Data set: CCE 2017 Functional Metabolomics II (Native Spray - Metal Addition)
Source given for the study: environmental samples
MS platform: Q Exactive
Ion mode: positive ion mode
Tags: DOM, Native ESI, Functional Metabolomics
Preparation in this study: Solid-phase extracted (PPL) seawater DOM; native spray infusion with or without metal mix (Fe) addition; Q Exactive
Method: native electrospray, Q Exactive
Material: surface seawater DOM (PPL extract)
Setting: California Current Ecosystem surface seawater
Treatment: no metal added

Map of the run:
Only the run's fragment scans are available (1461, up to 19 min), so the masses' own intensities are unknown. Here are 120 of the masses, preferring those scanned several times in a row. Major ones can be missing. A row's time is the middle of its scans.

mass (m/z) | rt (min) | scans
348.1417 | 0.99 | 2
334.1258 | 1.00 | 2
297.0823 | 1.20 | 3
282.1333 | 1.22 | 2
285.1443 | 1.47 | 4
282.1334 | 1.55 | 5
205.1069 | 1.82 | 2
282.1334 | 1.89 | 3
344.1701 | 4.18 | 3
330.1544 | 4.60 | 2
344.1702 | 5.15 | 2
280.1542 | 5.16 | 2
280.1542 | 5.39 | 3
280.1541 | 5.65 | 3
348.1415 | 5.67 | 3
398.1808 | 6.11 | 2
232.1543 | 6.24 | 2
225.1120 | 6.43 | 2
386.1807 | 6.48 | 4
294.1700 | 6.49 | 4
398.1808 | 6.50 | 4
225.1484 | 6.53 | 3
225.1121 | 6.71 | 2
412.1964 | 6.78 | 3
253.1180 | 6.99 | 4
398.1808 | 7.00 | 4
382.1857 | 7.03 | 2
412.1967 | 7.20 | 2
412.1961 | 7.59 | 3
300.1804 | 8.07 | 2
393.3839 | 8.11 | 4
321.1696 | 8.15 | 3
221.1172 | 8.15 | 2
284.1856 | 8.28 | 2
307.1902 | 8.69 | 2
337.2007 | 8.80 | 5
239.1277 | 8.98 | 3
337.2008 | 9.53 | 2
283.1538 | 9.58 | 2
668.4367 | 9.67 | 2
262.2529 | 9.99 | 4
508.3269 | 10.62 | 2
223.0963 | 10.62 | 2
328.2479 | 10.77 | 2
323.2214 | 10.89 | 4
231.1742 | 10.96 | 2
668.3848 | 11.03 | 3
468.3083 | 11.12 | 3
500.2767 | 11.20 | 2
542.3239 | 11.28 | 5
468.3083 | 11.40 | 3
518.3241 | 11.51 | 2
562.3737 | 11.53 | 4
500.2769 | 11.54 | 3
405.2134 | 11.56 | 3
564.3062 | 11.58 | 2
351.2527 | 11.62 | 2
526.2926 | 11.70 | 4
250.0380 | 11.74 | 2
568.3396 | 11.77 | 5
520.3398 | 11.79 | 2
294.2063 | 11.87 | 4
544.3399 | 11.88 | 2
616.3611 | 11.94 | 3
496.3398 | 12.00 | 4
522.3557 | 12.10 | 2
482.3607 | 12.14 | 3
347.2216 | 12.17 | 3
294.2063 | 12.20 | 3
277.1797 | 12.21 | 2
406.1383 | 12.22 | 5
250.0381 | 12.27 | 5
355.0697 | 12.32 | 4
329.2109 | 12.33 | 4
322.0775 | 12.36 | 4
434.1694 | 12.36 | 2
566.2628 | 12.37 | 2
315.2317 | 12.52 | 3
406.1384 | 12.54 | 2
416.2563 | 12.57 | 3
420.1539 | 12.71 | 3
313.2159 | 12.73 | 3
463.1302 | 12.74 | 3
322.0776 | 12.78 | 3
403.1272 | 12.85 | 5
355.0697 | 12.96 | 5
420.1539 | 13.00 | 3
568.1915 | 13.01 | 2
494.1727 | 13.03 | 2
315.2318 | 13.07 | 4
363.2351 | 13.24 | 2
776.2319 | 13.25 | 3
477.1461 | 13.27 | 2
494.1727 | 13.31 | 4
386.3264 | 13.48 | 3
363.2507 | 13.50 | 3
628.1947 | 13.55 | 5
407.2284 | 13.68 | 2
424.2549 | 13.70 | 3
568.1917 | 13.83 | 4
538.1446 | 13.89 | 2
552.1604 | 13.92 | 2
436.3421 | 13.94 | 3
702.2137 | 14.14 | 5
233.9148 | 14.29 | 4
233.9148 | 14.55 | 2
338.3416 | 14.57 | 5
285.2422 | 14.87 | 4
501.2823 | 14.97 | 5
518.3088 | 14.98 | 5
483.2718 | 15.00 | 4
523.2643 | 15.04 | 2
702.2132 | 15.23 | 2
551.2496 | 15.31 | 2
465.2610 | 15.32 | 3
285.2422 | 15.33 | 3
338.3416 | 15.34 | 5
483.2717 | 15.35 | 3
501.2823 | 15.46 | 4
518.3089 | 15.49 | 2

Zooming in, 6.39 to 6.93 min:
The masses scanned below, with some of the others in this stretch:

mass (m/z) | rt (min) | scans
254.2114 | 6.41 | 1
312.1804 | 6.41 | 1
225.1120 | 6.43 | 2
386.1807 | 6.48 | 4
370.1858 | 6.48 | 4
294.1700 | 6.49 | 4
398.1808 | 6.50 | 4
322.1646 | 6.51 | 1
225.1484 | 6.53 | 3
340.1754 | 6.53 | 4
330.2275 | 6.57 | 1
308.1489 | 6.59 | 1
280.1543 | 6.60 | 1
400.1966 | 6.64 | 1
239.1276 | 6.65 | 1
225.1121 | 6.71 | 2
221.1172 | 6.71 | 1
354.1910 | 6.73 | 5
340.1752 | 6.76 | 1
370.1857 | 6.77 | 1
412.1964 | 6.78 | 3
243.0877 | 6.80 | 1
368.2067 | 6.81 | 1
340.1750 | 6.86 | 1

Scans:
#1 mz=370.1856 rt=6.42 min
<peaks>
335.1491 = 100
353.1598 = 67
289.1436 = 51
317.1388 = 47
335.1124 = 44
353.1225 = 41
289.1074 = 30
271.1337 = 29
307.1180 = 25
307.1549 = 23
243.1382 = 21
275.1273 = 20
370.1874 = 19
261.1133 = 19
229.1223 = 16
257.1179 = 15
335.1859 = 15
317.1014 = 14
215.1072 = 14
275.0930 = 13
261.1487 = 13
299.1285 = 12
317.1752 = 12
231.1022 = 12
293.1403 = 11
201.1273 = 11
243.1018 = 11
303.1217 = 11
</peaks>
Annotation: C18H28NO7+; most likely C18H24O7 as [M+NH4]+. No structure assigned. (p = 0.98).
Fragment ions: 370.1874: C18H28NO7+ (precursor); 353.1598: C18H25O7+ (NH3 lost); 335.1491: C18H23O6+ (H2O + NH3 lost); 317.1388: C18H21O5+ (2 H2O + NH3 lost); 307.1549: C17H23O5+ (CH5NO2 lost); 307.1180: C16H19O6+; 299.1285: C18H19O4+; 289.1436: C17H21O4+; 289.1074: C16H17O5+; 275.0930: C15H15O5+; 271.1337: C17H19O3+; 261.1487: C16H21O3+ (C2H7NO4 lost); 261.1133: C15H17O4+; 257.1179: C16H17O3+; 243.1382: C16H19O2+; 243.1018: C15H15O3+; 229.1223: C15H17O2+; 201.1273: C14H17O+ (C4H11NO6 lost)

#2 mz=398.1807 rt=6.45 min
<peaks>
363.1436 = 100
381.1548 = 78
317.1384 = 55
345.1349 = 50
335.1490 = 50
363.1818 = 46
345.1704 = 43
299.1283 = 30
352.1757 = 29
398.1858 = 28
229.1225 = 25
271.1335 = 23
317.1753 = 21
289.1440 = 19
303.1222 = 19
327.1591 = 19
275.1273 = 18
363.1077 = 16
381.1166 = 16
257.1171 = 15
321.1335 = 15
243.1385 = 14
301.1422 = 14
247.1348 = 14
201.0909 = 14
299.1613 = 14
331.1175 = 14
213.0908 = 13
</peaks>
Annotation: Composition C19H28NO8+; not identified further. (p = 1.00).
Fragment ions: 398.1858: C19H28NO8+ (precursor); 381.1548: C19H25O8+ (NH3 lost); 363.1436: C19H23O7+ (H2O + NH3 lost); 352.1757: C18H26NO6+ (CH2O2 lost); 345.1349: C19H21O6+ (2 H2O + NH3 lost); 335.1490: C18H23O6+ (CH5NO2 lost); 331.1175: C18H19O6+; 321.1335: C17H21O6+ (C2H7NO2 lost); 317.1384: C18H21O5+; 299.1283: C18H19O4+; 289.1440: C17H21O4+ (C2H7NO4 lost); 271.1335: C17H19O3+; 257.1171: C16H17O3+; 243.1385: C16H19O2+ (C3H9NO6 lost); 229.1225: C15H17O2+ (C4H11NO6 lost); 213.0908: C14H13O2+; 201.0909: C13H13O2+ (C6H15NO6 lost)

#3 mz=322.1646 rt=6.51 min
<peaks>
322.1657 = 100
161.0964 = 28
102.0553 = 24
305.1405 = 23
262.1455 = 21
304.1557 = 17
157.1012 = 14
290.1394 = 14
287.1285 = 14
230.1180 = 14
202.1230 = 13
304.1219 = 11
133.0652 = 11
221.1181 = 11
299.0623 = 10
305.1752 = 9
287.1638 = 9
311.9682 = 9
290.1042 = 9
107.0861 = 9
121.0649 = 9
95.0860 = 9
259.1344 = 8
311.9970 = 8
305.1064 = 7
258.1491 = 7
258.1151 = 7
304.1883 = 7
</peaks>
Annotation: Composition C17H24NO5+; not identified further. (p = 0.98).
Fragment ions: 322.1657: C17H24NO5+ (precursor); 304.1557: C17H22NO4+ (H2O lost); 290.1394: C16H20NO4+ (CH4O lost); 287.1285: C17H19O4+ (H2O + NH3 lost); 259.1344: C16H19O3+ (CH5NO2 lost); 258.1491: C16H20NO2+ (CH2O2 + H2O lost); 230.1180: C14H16NO2+ (C3H8O3 lost); 221.1181: C13H17O3+ (C4H7NO2 lost); 202.1230: C13H16NO+ (C4H8O4 lost); 161.0964: C11H13O+ (C6H11NO4 lost); 157.1012: C12H13+ (C5H11NO5 lost); 133.0652: C9H9O+ (C8H15NO4 lost); 121.0649: C8H9O+; 107.0861: C8H11+; 102.0553: C4H8NO2+; 95.0860: C7H11+

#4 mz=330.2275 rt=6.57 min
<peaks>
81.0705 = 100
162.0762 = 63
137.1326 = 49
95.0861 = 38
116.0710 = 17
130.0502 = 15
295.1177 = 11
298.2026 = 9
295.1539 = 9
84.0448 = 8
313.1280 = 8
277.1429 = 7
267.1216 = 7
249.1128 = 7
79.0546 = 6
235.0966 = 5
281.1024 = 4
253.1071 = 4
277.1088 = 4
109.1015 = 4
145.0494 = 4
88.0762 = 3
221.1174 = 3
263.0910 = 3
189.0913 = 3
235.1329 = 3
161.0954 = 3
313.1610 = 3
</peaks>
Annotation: C17H32NO5+; most likely C17H31NO5 as [M+H]+. No structure assigned. (p = 0.72).
Fragment ions: 298.2026: C16H28NO4+ (CH4O lost); 162.0762: C6H12NO4+ (C11H20O lost); 137.1326: C10H17+ (C7H15NO5 lost); 130.0502: C5H8NO3+; 116.0710: C5H10NO2+; 95.0861: C7H11+; 84.0448: C4H6NO+; 81.0705: C6H9+; 79.0546: C6H7+

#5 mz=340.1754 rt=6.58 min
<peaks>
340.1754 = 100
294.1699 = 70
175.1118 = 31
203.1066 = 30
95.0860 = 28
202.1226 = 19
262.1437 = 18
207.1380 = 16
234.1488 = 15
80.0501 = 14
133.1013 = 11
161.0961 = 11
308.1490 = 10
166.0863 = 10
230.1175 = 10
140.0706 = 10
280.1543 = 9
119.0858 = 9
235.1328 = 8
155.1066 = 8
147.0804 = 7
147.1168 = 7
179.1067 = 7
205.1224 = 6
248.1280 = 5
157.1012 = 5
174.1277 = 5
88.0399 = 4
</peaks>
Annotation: C17H26NO6+; most likely C17H25NO6 as [M+H]+. No structure assigned. (p = 0.97). Class: Carboxylic acids and derivatives.
Fragment ions: 340.1754: C17H26NO6+ (precursor); 308.1490: C16H22NO5+ (CH4O lost); 294.1699: C16H24NO4+ (CH2O2 lost); 280.1543: C15H22NO4+ (C2H4O2 lost); 262.1437: C15H20NO3+ (C2H6O3 lost); 248.1280: C14H18NO3+ (C3H8O3 lost); 235.1328: C14H19O3+ (C3H7NO3 lost); 234.1488: C14H20NO2+ (C3H6O4 lost); 230.1175: C14H16NO2+; 207.1380: C13H19O2+ (C4H7NO4 lost); 205.1224: C13H17O2+ (C4H9NO4 lost); 203.1066: C13H15O2+ (C4H11NO4 lost); 202.1226: C13H16NO+ (C4H10O5 lost); 179.1067: C11H15O2+ (C6H11NO4 lost); 175.1118: C12H15O+ (C5H11NO5 lost); 174.1277: C12H16N+ (C5H10O6 lost); 166.0863: C9H12NO2+ (C8H14O4 lost); 161.0961: C11H13O+ (C6H13NO5 lost); 157.1012: C12H13+ (C5H13NO6 lost); 155.1066: C9H15O2+ (C8H11NO4 lost); 147.1168: C11H15+ (C6H11NO6 lost); 147.0804: C10H11O+ (C7H15NO5 lost); 140.0706: C7H10NO2+; 119.0858: C9H11+; 95.0860: C7H11+; 88.0399: C3H6NO2+; 80.0501: C5H6N+

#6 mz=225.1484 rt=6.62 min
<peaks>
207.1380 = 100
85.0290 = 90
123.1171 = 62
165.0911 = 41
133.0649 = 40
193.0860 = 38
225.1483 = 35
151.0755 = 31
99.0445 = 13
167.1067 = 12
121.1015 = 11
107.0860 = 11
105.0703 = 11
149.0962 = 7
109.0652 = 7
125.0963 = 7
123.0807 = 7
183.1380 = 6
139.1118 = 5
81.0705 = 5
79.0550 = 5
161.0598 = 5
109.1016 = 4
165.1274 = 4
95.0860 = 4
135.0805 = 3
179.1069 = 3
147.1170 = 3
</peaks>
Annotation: Composition C13H21O3+; not identified further. (p = 1.00).
Fragment ions: 225.1483: C13H21O3+ (precursor); 207.1380: C13H19O2+ (H2O lost); 183.1380: C11H19O2+ (C2H2O lost); 167.1067: C10H15O2+ (C3H6O lost); 165.1274: C11H17O+ (C2H4O2 lost); 165.0911: C10H13O2+ (C3H8O lost); 151.0755: C9H11O2+ (C4H10O lost); 149.0962: C10H13O+ (C3H8O2 lost); 139.1118: C9H15O+ (C4H6O2 lost); 125.0963: C8H13O+ (C5H8O2 lost); 123.1171: C9H15+ (C4H6O3 lost); 123.0807: C8H11O+ (C5H10O2 lost); 109.1016: C8H13+ (C5H8O3 lost); 109.0652: C7H9O+ (C6H12O2 lost); 107.0860: C8H11+ (C5H10O3 lost); 105.0703: C8H9+ (C5H12O3 lost); 99.0445: C5H7O2+ (C8H14O lost); 85.0290: C4H5O2+ (C9H16O lost); 81.0705: C6H9+ (C7H12O3 lost); 79.0550: C6H7+ (C7H14O3 lost)

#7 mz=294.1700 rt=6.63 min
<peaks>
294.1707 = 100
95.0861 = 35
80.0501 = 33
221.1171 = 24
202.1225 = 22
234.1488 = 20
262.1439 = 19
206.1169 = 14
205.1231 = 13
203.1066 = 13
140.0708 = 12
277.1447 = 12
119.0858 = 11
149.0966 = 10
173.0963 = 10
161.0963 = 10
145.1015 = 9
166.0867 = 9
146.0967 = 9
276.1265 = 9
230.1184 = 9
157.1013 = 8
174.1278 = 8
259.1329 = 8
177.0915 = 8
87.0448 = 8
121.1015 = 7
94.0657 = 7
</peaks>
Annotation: Composition C16H24NO4+; not identified further. (p = 0.99).
Fragment ions: 294.1707: C16H24NO4+ (precursor); 277.1447: C16H21O4+ (NH3 lost); 262.1439: C15H20NO3+ (CH4O lost); 259.1329: C16H19O3+ (H2O + NH3 lost); 234.1488: C14H20NO2+ (C2H4O2 lost); 230.1184: C14H16NO2+; 221.1171: C13H17O3+ (C3H7NO lost); 205.1231: C13H17O2+ (C3H7NO2 lost); 203.1066: C13H15O2+ (C3H9NO2 lost); 202.1225: C13H16NO+ (C3H8O3 lost); 177.0915: C11H13O2+ (C5H11NO2 lost); 174.1278: C12H16N+ (C4H8O4 lost); 173.0963: C12H13O+ (C4H11NO3 lost); 166.0867: C9H12NO2+ (C7H12O2 lost); 161.0963: C11H13O+ (C5H11NO3 lost); 157.1013: C12H13+ (C4H11NO4 lost); 149.0966: C10H13O+ (C6H11NO3 lost); 146.0967: C10H12N+ (C6H12O4 lost); 140.0708: C7H10NO2+ (C9H14O2 lost); 119.0858: C9H11+ (C7H13NO4 lost); 95.0861: C7H11+ (C9H13NO4 lost); 94.0657: C6H8N+; 87.0448: C4H7O2+; 80.0501: C5H6N+

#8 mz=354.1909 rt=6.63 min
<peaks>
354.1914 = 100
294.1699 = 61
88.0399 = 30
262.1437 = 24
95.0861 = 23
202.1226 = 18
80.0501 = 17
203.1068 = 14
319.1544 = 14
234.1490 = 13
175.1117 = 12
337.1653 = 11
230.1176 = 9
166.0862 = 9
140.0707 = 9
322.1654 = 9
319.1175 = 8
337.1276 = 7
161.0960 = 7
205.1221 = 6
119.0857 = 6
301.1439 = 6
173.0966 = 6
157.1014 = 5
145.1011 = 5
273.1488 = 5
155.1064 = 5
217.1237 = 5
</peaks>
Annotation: Composition C18H28NO6+; not identified further. (p = 0.99).
Fragment ions: 354.1914: C18H28NO6+ (precursor); 337.1653: C18H25O6+ (NH3 lost); 322.1654: C17H24NO5+ (CH4O lost); 319.1544: C18H23O5+ (H2O + NH3 lost); 301.1439: C18H21O4+ (2 H2O + NH3 lost); 294.1699: C16H24NO4+ (C2H4O2 lost); 273.1488: C17H21O3+; 262.1437: C15H20NO3+ (C3H8O3 lost); 234.1490: C14H20NO2+ (C4H8O4 lost); 217.1237: C14H17O2+ (C4H11NO4 lost); 205.1221: C13H17O2+ (C5H11NO4 lost); 203.1068: C13H15O2+ (C5H13NO4 lost); 202.1226: C13H16NO+ (C5H12O5 lost); 175.1117: C12H15O+ (C6H13NO5 lost); 173.0966: C12H13O+ (C6H15NO5 lost); 166.0862: C9H12NO2+ (C9H16O4 lost); 161.0960: C11H13O+ (C7H15NO5 lost); 157.1014: C12H13+ (C6H15NO6 lost); 155.1064: C9H15O2+ (C9H13NO4 lost); 140.0707: C7H10NO2+; 119.0857: C9H11+; 95.0861: C7H11+; 88.0399: C3H6NO2+; 80.0501: C5H6N+

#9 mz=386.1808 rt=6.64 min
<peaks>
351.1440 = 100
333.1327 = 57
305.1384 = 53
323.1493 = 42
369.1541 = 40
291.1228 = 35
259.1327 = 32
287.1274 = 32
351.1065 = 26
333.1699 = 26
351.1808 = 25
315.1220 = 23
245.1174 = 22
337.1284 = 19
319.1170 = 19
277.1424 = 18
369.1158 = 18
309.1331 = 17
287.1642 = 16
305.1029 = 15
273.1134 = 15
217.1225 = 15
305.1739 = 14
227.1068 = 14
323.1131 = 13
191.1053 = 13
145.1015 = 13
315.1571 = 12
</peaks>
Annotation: C18H28NO8+; most likely C18H24O8 as [M+NH4]+. No structure assigned. (p = 0.95).
Fragment ions: 351.1440: C18H23O7+ (H2O + NH3 lost); 337.1284: C17H21O7+; 323.1493: C17H23O6+ (CH5NO2 lost); 323.1131: C16H19O7+; 309.1331: C16H21O6+ (C2H7NO2 lost); 305.1384: C17H21O5+; 305.1029: C16H17O6+; 291.1228: C16H19O5+; 273.1134: C16H17O4+; 259.1327: C16H19O3+; 245.1174: C15H17O3+; 227.1068: C15H15O2+; 217.1225: C14H17O2+ (C4H11NO6 lost)

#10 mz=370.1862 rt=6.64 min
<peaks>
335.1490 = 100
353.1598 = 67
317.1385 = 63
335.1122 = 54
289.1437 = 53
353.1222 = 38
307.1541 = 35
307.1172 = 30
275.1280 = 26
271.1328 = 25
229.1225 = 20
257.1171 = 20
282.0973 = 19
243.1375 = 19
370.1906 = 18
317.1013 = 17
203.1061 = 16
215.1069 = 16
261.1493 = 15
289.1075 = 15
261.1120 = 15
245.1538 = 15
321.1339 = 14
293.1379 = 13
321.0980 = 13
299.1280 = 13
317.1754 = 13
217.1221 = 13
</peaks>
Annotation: C18H28NO7+; most likely C18H24O7 as [M+NH4]+. No structure assigned. (p = 0.97).
Fragment ions: 370.1906: C18H28NO7+ (precursor); 353.1598: C18H25O7+ (NH3 lost); 335.1490: C18H23O6+ (H2O + NH3 lost); 321.1339: C17H21O6+; 317.1385: C18H21O5+ (2 H2O + NH3 lost); 307.1541: C17H23O5+ (CH5NO2 lost); 299.1280: C18H19O4+; 289.1437: C17H21O4+; 289.1075: C16H17O5+; 282.0973: C13H16NO6+ (C5H12O lost); 275.1280: C16H19O4+; 271.1328: C17H19O3+; 261.1493: C16H21O3+ (C2H7NO4 lost); 261.1120: C15H17O4+; 257.1171: C16H17O3+; 245.1538: C16H21O2+ (C2H7NO5 lost); 229.1225: C15H17O2+; 217.1221: C14H17O2+ (C4H11NO5 lost)

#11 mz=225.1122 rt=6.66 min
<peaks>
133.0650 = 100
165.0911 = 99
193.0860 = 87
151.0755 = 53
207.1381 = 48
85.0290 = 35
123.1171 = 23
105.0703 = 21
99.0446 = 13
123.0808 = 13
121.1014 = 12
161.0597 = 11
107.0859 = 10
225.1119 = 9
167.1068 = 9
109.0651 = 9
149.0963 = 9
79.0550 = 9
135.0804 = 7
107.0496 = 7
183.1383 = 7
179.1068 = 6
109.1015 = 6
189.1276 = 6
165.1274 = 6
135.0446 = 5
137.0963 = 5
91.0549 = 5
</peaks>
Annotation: Composition C12H17O4+; not identified further. (p = 1.00).
Fragment ions: 225.1119: C12H17O4+ (precursor); 193.0860: C11H13O3+ (CH4O lost); 179.1068: C11H15O2+ (CH2O2 lost); 167.1068: C10H15O2+ (C2H2O2 lost); 165.0911: C10H13O2+ (C2H4O2 lost); 161.0597: C10H9O2+; 151.0755: C9H11O2+ (C3H6O2 lost); 149.0963: C10H13O+ (C2H4O3 lost); 137.0963: C9H13O+ (C3H4O3 lost); 135.0804: C9H11O+ (C3H6O3 lost); 135.0446: C8H7O2+ (C4H10O2 lost); 133.0650: C9H9O+ (C3H8O3 lost); 123.1171: C9H15+ (C3H2O4 lost); 123.0808: C8H11O+ (C4H6O3 lost); 109.1015: C8H13+ (C4H4O4 lost); 109.0651: C7H9O+ (C5H8O3 lost); 107.0859: C8H11+ (C4H6O4 lost); 107.0496: C7H7O+ (C5H10O3 lost); 105.0703: C8H9+ (C4H8O4 lost); 99.0446: C5H7O2+ (C7H10O2 lost); 91.0549: C7H7+ (C5H10O4 lost); 85.0290: C4H5O2+ (C8H12O2 lost); 79.0550: C6H7+ (C6H10O4 lost)

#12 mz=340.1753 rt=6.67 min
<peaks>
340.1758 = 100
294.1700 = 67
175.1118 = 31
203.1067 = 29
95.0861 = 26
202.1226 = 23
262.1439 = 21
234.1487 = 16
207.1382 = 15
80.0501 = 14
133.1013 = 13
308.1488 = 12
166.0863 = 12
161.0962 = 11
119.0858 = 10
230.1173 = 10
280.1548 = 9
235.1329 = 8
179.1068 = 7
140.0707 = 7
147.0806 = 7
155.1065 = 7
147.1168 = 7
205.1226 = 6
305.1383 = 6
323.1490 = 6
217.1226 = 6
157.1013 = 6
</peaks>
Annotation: Composition C17H26NO6+; not identified further. (p = 1.00).
Fragment ions: 340.1758: C17H26NO6+ (precursor); 323.1490: C17H23O6+ (NH3 lost); 305.1383: C17H21O5+ (H2O + NH3 lost); 294.1700: C16H24NO4+ (CH2O2 lost); 280.1548: C15H22NO4+ (C2H4O2 lost); 262.1439: C15H20NO3+ (C2H6O3 lost); 235.1329: C14H19O3+ (C3H7NO3 lost); 234.1487: C14H20NO2+ (C3H6O4 lost); 230.1173: C14H16NO2+; 217.1226: C14H17O2+ (C3H9NO4 lost); 207.1382: C13H19O2+ (C4H7NO4 lost); 205.1226: C13H17O2+ (C4H9NO4 lost); 203.1067: C13H15O2+ (C4H11NO4 lost); 202.1226: C13H16NO+ (C4H10O5 lost); 179.1068: C11H15O2+ (C6H11NO4 lost); 175.1118: C12H15O+ (C5H11NO5 lost); 166.0863: C9H12NO2+ (C8H14O4 lost); 161.0962: C11H13O+ (C6H13NO5 lost); 157.1013: C12H13+ (C5H13NO6 lost); 155.1065: C9H15O2+ (C8H11NO4 lost); 147.1168: C11H15+ (C6H11NO6 lost); 147.0806: C10H11O+ (C7H15NO5 lost); 140.0707: C7H10NO2+; 119.0858: C9H11+; 95.0861: C7H11+; 80.0501: C5H6N+

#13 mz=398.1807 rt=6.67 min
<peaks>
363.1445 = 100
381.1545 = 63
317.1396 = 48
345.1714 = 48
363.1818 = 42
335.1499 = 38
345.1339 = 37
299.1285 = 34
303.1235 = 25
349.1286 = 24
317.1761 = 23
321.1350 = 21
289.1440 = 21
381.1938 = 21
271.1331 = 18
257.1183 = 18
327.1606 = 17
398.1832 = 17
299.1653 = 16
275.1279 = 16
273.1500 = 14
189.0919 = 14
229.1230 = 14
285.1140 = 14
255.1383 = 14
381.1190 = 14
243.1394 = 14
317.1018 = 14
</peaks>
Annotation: C19H28NO8+; most likely C19H24O8 as [M+NH4]+. No structure assigned. (p = 0.97).
Fragment ions: 398.1832: C19H28NO8+ (precursor); 381.1545: C19H25O8+ (NH3 lost); 363.1445: C19H23O7+ (H2O + NH3 lost); 349.1286: C18H21O7+; 345.1339: C19H21O6+ (2 H2O + NH3 lost); 335.1499: C18H23O6+ (CH5NO2 lost); 321.1350: C17H21O6+ (C2H7NO2 lost); 317.1396: C18H21O5+; 317.1018: C17H17O6+; 303.1235: C17H19O5+; 299.1285: C18H19O4+; 289.1440: C17H21O4+ (C2H7NO4 lost); 285.1140: C17H17O4+; 275.1279: C16H19O4+ (C3H9NO4 lost); 273.1500: C17H21O3+ (C2H7NO5 lost); 271.1331: C17H19O3+; 257.1183: C16H17O3+; 255.1383: C17H19O2+; 243.1394: C16H19O2+ (C3H9NO6 lost); 229.1230: C15H17O2+ (C4H11NO6 lost); 189.0919: C12H13O2+

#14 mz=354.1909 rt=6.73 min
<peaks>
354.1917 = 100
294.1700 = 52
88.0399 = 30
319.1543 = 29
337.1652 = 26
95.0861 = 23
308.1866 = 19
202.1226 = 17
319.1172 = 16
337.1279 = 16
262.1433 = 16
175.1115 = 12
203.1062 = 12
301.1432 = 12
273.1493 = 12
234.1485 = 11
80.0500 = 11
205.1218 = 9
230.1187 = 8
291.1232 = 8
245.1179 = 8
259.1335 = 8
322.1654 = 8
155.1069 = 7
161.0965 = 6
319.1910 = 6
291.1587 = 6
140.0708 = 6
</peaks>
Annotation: Composition C18H28NO6+; not identified further. (p = 0.99).
Fragment ions: 354.1917: C18H28NO6+ (precursor); 337.1652: C18H25O6+ (NH3 lost); 322.1654: C17H24NO5+ (CH4O lost); 319.1543: C18H23O5+ (H2O + NH3 lost); 308.1866: C17H26NO4+ (CH2O2 lost); 301.1432: C18H21O4+ (2 H2O + NH3 lost); 294.1700: C16H24NO4+ (C2H4O2 lost); 291.1232: C16H19O5+; 273.1493: C17H21O3+; 259.1335: C16H19O3+; 245.1179: C15H17O3+; 234.1485: C14H20NO2+ (C4H8O4 lost); 202.1226: C13H16NO+ (C5H12O5 lost); 175.1115: C12H15O+ (C6H13NO5 lost); 161.0965: C11H13O+ (C7H15NO5 lost); 155.1069: C9H15O2+ (C9H13NO4 lost); 140.0708: C7H10NO2+; 95.0861: C7H11+; 88.0399: C3H6NO2+; 80.0500: C5H6N+

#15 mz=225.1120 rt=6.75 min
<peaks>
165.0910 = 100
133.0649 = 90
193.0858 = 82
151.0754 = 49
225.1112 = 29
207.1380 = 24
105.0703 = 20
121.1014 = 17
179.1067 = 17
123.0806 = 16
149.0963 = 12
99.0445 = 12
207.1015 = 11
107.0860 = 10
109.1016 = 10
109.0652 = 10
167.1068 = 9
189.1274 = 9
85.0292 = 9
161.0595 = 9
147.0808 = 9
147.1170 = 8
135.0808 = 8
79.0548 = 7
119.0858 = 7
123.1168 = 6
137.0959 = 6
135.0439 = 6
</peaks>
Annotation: Composition C12H17O4+; not identified further. (p = 1.00).
Fragment ions: 225.1112: C12H17O4+ (precursor); 207.1015: C12H15O3+ (H2O lost); 193.0858: C11H13O3+ (CH4O lost); 179.1067: C11H15O2+ (CH2O2 lost); 167.1068: C10H15O2+ (C2H2O2 lost); 165.0910: C10H13O2+ (C2H4O2 lost); 161.0595: C10H9O2+; 151.0754: C9H11O2+ (C3H6O2 lost); 149.0963: C10H13O+ (C2H4O3 lost); 147.1170: C11H15+ (CH2O4 lost); 147.0808: C10H11O+ (C2H6O3 lost); 137.0959: C9H13O+ (C3H4O3 lost); 135.0808: C9H11O+ (C3H6O3 lost); 135.0439: C8H7O2+ (C4H10O2 lost); 133.0649: C9H9O+ (C3H8O3 lost); 123.1168: C9H15+ (C3H2O4 lost); 123.0806: C8H11O+ (C4H6O3 lost); 119.0858: C9H11+ (C3H6O4 lost); 109.1016: C8H13+ (C4H4O4 lost); 109.0652: C7H9O+ (C5H8O3 lost); 107.0860: C8H11+ (C4H6O4 lost); 105.0703: C8H9+ (C4H8O4 lost); 99.0445: C5H7O2+ (C7H10O2 lost); 85.0292: C4H5O2+ (C8H12O2 lost); 79.0548: C6H7+ (C6H10O4 lost)

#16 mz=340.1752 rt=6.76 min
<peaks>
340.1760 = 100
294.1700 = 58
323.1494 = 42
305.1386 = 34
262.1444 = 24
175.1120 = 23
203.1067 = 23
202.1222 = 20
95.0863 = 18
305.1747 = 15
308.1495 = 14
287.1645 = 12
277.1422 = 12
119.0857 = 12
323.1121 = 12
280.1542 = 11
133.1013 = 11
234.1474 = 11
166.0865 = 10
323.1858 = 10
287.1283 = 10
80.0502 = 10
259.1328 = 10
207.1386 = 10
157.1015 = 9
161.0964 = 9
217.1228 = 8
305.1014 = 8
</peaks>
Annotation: Composition C17H26NO6+; not identified further. (p = 1.00).
Fragment ions: 340.1760: C17H26NO6+ (precursor); 323.1494: C17H23O6+ (NH3 lost); 308.1495: C16H22NO5+ (CH4O lost); 305.1386: C17H21O5+ (H2O + NH3 lost); 294.1700: C16H24NO4+ (CH2O2 lost); 287.1283: C17H19O4+ (2 H2O + NH3 lost); 280.1542: C15H22NO4+ (C2H4O2 lost); 262.1444: C15H20NO3+ (C2H6O3 lost); 259.1328: C16H19O3+; 217.1228: C14H17O2+ (C3H9NO4 lost); 207.1386: C13H19O2+ (C4H7NO4 lost); 203.1067: C13H15O2+ (C4H11NO4 lost); 175.1120: C12H15O+ (C5H11NO5 lost); 166.0865: C9H12NO2+ (C8H14O4 lost); 161.0964: C11H13O+ (C6H13NO5 lost); 157.1015: C12H13+ (C5H13NO6 lost); 119.0857: C9H11+; 95.0863: C7H11+; 80.0502: C5H6N+

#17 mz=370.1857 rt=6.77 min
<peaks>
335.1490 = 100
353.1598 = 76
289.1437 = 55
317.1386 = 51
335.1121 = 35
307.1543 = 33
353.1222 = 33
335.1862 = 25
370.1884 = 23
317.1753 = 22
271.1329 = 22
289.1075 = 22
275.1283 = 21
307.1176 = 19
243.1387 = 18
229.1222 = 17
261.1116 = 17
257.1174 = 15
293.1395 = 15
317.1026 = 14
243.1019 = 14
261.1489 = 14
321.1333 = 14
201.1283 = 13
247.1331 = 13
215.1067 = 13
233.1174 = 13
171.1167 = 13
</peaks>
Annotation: C18H28NO7+; most likely C18H24O7 as [M+NH4]+. No structure assigned. (p = 0.97).
Fragment ions: 370.1884: C18H28NO7+ (precursor); 353.1598: C18H25O7+ (NH3 lost); 335.1490: C18H23O6+ (H2O + NH3 lost); 321.1333: C17H21O6+; 317.1386: C18H21O5+ (2 H2O + NH3 lost); 307.1543: C17H23O5+ (CH5NO2 lost); 307.1176: C16H19O6+; 293.1395: C16H21O5+ (C2H7NO2 lost); 289.1437: C17H21O4+; 289.1075: C16H17O5+; 275.1283: C16H19O4+; 271.1329: C17H19O3+; 261.1489: C16H21O3+ (C2H7NO4 lost); 257.1174: C16H17O3+; 247.1331: C15H19O3+ (C3H9NO4 lost); 243.1387: C16H19O2+; 243.1019: C15H15O3+; 233.1174: C14H17O3+ (C4H11NO4 lost); 229.1222: C15H17O2+; 201.1283: C14H17O+ (C4H11NO6 lost); 171.1167: C13H15+ (C5H13NO7 lost)

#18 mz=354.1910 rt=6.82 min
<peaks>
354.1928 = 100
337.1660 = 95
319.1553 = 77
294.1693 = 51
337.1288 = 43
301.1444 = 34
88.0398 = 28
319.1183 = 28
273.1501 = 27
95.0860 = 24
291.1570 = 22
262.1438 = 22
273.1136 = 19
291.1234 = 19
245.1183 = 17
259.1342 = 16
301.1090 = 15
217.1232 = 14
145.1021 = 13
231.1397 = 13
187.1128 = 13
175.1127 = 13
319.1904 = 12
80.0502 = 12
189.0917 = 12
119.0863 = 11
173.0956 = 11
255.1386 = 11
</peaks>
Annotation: Composition C18H28NO6+; not identified further. (p = 0.91).
Fragment ions: 354.1928: C18H28NO6+ (precursor); 337.1660: C18H25O6+ (NH3 lost); 319.1553: C18H23O5+ (H2O + NH3 lost); 301.1444: C18H21O4+ (2 H2O + NH3 lost); 291.1234: C16H19O5+; 273.1501: C17H21O3+; 273.1136: C16H17O4+; 262.1438: C15H20NO3+ (C3H8O3 lost); 259.1342: C16H19O3+; 255.1386: C17H19O2+; 245.1183: C15H17O3+; 217.1232: C14H17O2+ (C4H11NO4 lost); 189.0917: C12H13O2+ (C6H15NO4 lost); 187.1128: C13H15O+ (C5H13NO5 lost); 175.1127: C12H15O+ (C6H13NO5 lost); 119.0863: C9H11+; 95.0860: C7H11+; 88.0398: C3H6NO2+; 80.0502: C5H6N+

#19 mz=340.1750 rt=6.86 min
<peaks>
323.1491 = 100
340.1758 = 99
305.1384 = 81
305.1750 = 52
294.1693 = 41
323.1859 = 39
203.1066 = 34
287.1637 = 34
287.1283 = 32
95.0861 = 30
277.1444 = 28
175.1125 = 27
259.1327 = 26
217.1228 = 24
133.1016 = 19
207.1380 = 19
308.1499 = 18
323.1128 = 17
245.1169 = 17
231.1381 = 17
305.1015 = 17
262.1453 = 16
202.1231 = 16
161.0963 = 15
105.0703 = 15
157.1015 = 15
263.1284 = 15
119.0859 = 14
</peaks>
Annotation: Composition C17H26NO6+; not identified further. (p = 1.00).
Fragment ions: 340.1758: C17H26NO6+ (precursor); 323.1491: C17H23O6+ (NH3 lost); 308.1499: C16H22NO5+ (CH4O lost); 305.1384: C17H21O5+ (H2O + NH3 lost); 287.1283: C17H19O4+ (2 H2O + NH3 lost); 277.1444: C16H21O4+ (CH5NO2 lost); 263.1284: C15H19O4+ (C2H7NO2 lost); 262.1453: C15H20NO3+ (C2H6O3 lost); 259.1327: C16H19O3+; 245.1169: C15H17O3+; 231.1381: C15H19O2+ (C2H7NO4 lost); 217.1228: C14H17O2+ (C3H9NO4 lost); 207.1380: C13H19O2+ (C4H7NO4 lost); 203.1066: C13H15O2+ (C4H11NO4 lost); 202.1231: C13H16NO+ (C4H10O5 lost); 175.1125: C12H15O+ (C5H11NO5 lost); 161.0963: C11H13O+ (C6H13NO5 lost); 157.1015: C12H13+ (C5H13NO6 lost); 119.0859: C9H11+; 105.0703: C8H9+; 95.0861: C7H11+

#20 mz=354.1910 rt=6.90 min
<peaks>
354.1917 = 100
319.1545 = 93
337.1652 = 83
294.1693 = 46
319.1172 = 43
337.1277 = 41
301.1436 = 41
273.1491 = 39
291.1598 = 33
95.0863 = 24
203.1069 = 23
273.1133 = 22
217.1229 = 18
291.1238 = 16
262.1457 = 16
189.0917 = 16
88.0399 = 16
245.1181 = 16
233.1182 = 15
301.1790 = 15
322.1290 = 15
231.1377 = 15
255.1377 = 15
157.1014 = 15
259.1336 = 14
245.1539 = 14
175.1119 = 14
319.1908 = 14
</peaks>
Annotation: C18H28NO6+; most likely C18H24O6 as [M+NH4]+. No structure assigned. (p = 0.95).
Fragment ions: 354.1917: C18H28NO6+ (precursor); 337.1652: C18H25O6+ (NH3 lost); 319.1545: C18H23O5+ (H2O + NH3 lost); 301.1436: C18H21O4+ (2 H2O + NH3 lost); 291.1598: C17H23O4+ (CH5NO2 lost); 291.1238: C16H19O5+; 273.1491: C17H21O3+; 273.1133: C16H17O4+; 259.1336: C16H19O3+; 255.1377: C17H19O2+; 245.1539: C16H21O2+ (C2H7NO4 lost); 245.1181: C15H17O3+; 233.1182: C14H17O3+ (C4H11NO3 lost); 231.1377: C15H19O2+ (C3H9NO4 lost); 217.1229: C14H17O2+ (C4H11NO4 lost); 203.1069: C13H15O2+ (C5H13NO4 lost); 189.0917: C12H13O2+ (C6H15NO4 lost); 175.1119: C12H15O+ (C6H13NO5 lost); 157.1014: C12H13+ (C6H15NO6 lost); 95.0863: C7H11+

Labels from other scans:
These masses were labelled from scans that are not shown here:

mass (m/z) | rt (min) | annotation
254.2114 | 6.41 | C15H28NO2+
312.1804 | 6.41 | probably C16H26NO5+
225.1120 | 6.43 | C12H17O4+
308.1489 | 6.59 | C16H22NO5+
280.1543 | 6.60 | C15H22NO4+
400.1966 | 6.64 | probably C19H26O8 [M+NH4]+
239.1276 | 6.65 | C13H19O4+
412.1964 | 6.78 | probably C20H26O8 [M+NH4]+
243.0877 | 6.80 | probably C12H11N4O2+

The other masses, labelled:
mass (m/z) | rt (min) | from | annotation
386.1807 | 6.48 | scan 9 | probably C18H24O8 [M+NH4]+
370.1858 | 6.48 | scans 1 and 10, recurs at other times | probably C18H24O7 [M+NH4]+ (perhaps background, or a peak's tail)
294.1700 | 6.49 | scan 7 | C16H24NO4+
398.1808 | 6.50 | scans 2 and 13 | probably C19H24O8 [M+NH4]+
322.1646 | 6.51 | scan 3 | C17H24NO5+
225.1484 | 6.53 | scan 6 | C13H21O3+
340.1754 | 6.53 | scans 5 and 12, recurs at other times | probably C17H25NO6 [M+H]+ (perhaps background, or a peak's tail)
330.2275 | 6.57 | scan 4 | probably C17H31NO5 [M+H]+
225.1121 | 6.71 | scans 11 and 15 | C12H17O4+
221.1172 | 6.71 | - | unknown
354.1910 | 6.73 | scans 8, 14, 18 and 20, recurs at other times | probably C18H24O6 [M+NH4]+ (perhaps background, or a peak's tail)
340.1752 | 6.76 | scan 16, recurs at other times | C17H26NO6+ (perhaps background, or a peak's tail)
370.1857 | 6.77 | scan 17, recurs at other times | probably C18H24O7 [M+NH4]+ (perhaps background, or a peak's tail)
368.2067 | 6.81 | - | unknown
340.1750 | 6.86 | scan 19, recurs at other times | C17H26NO6+ (perhaps background, or a peak's tail)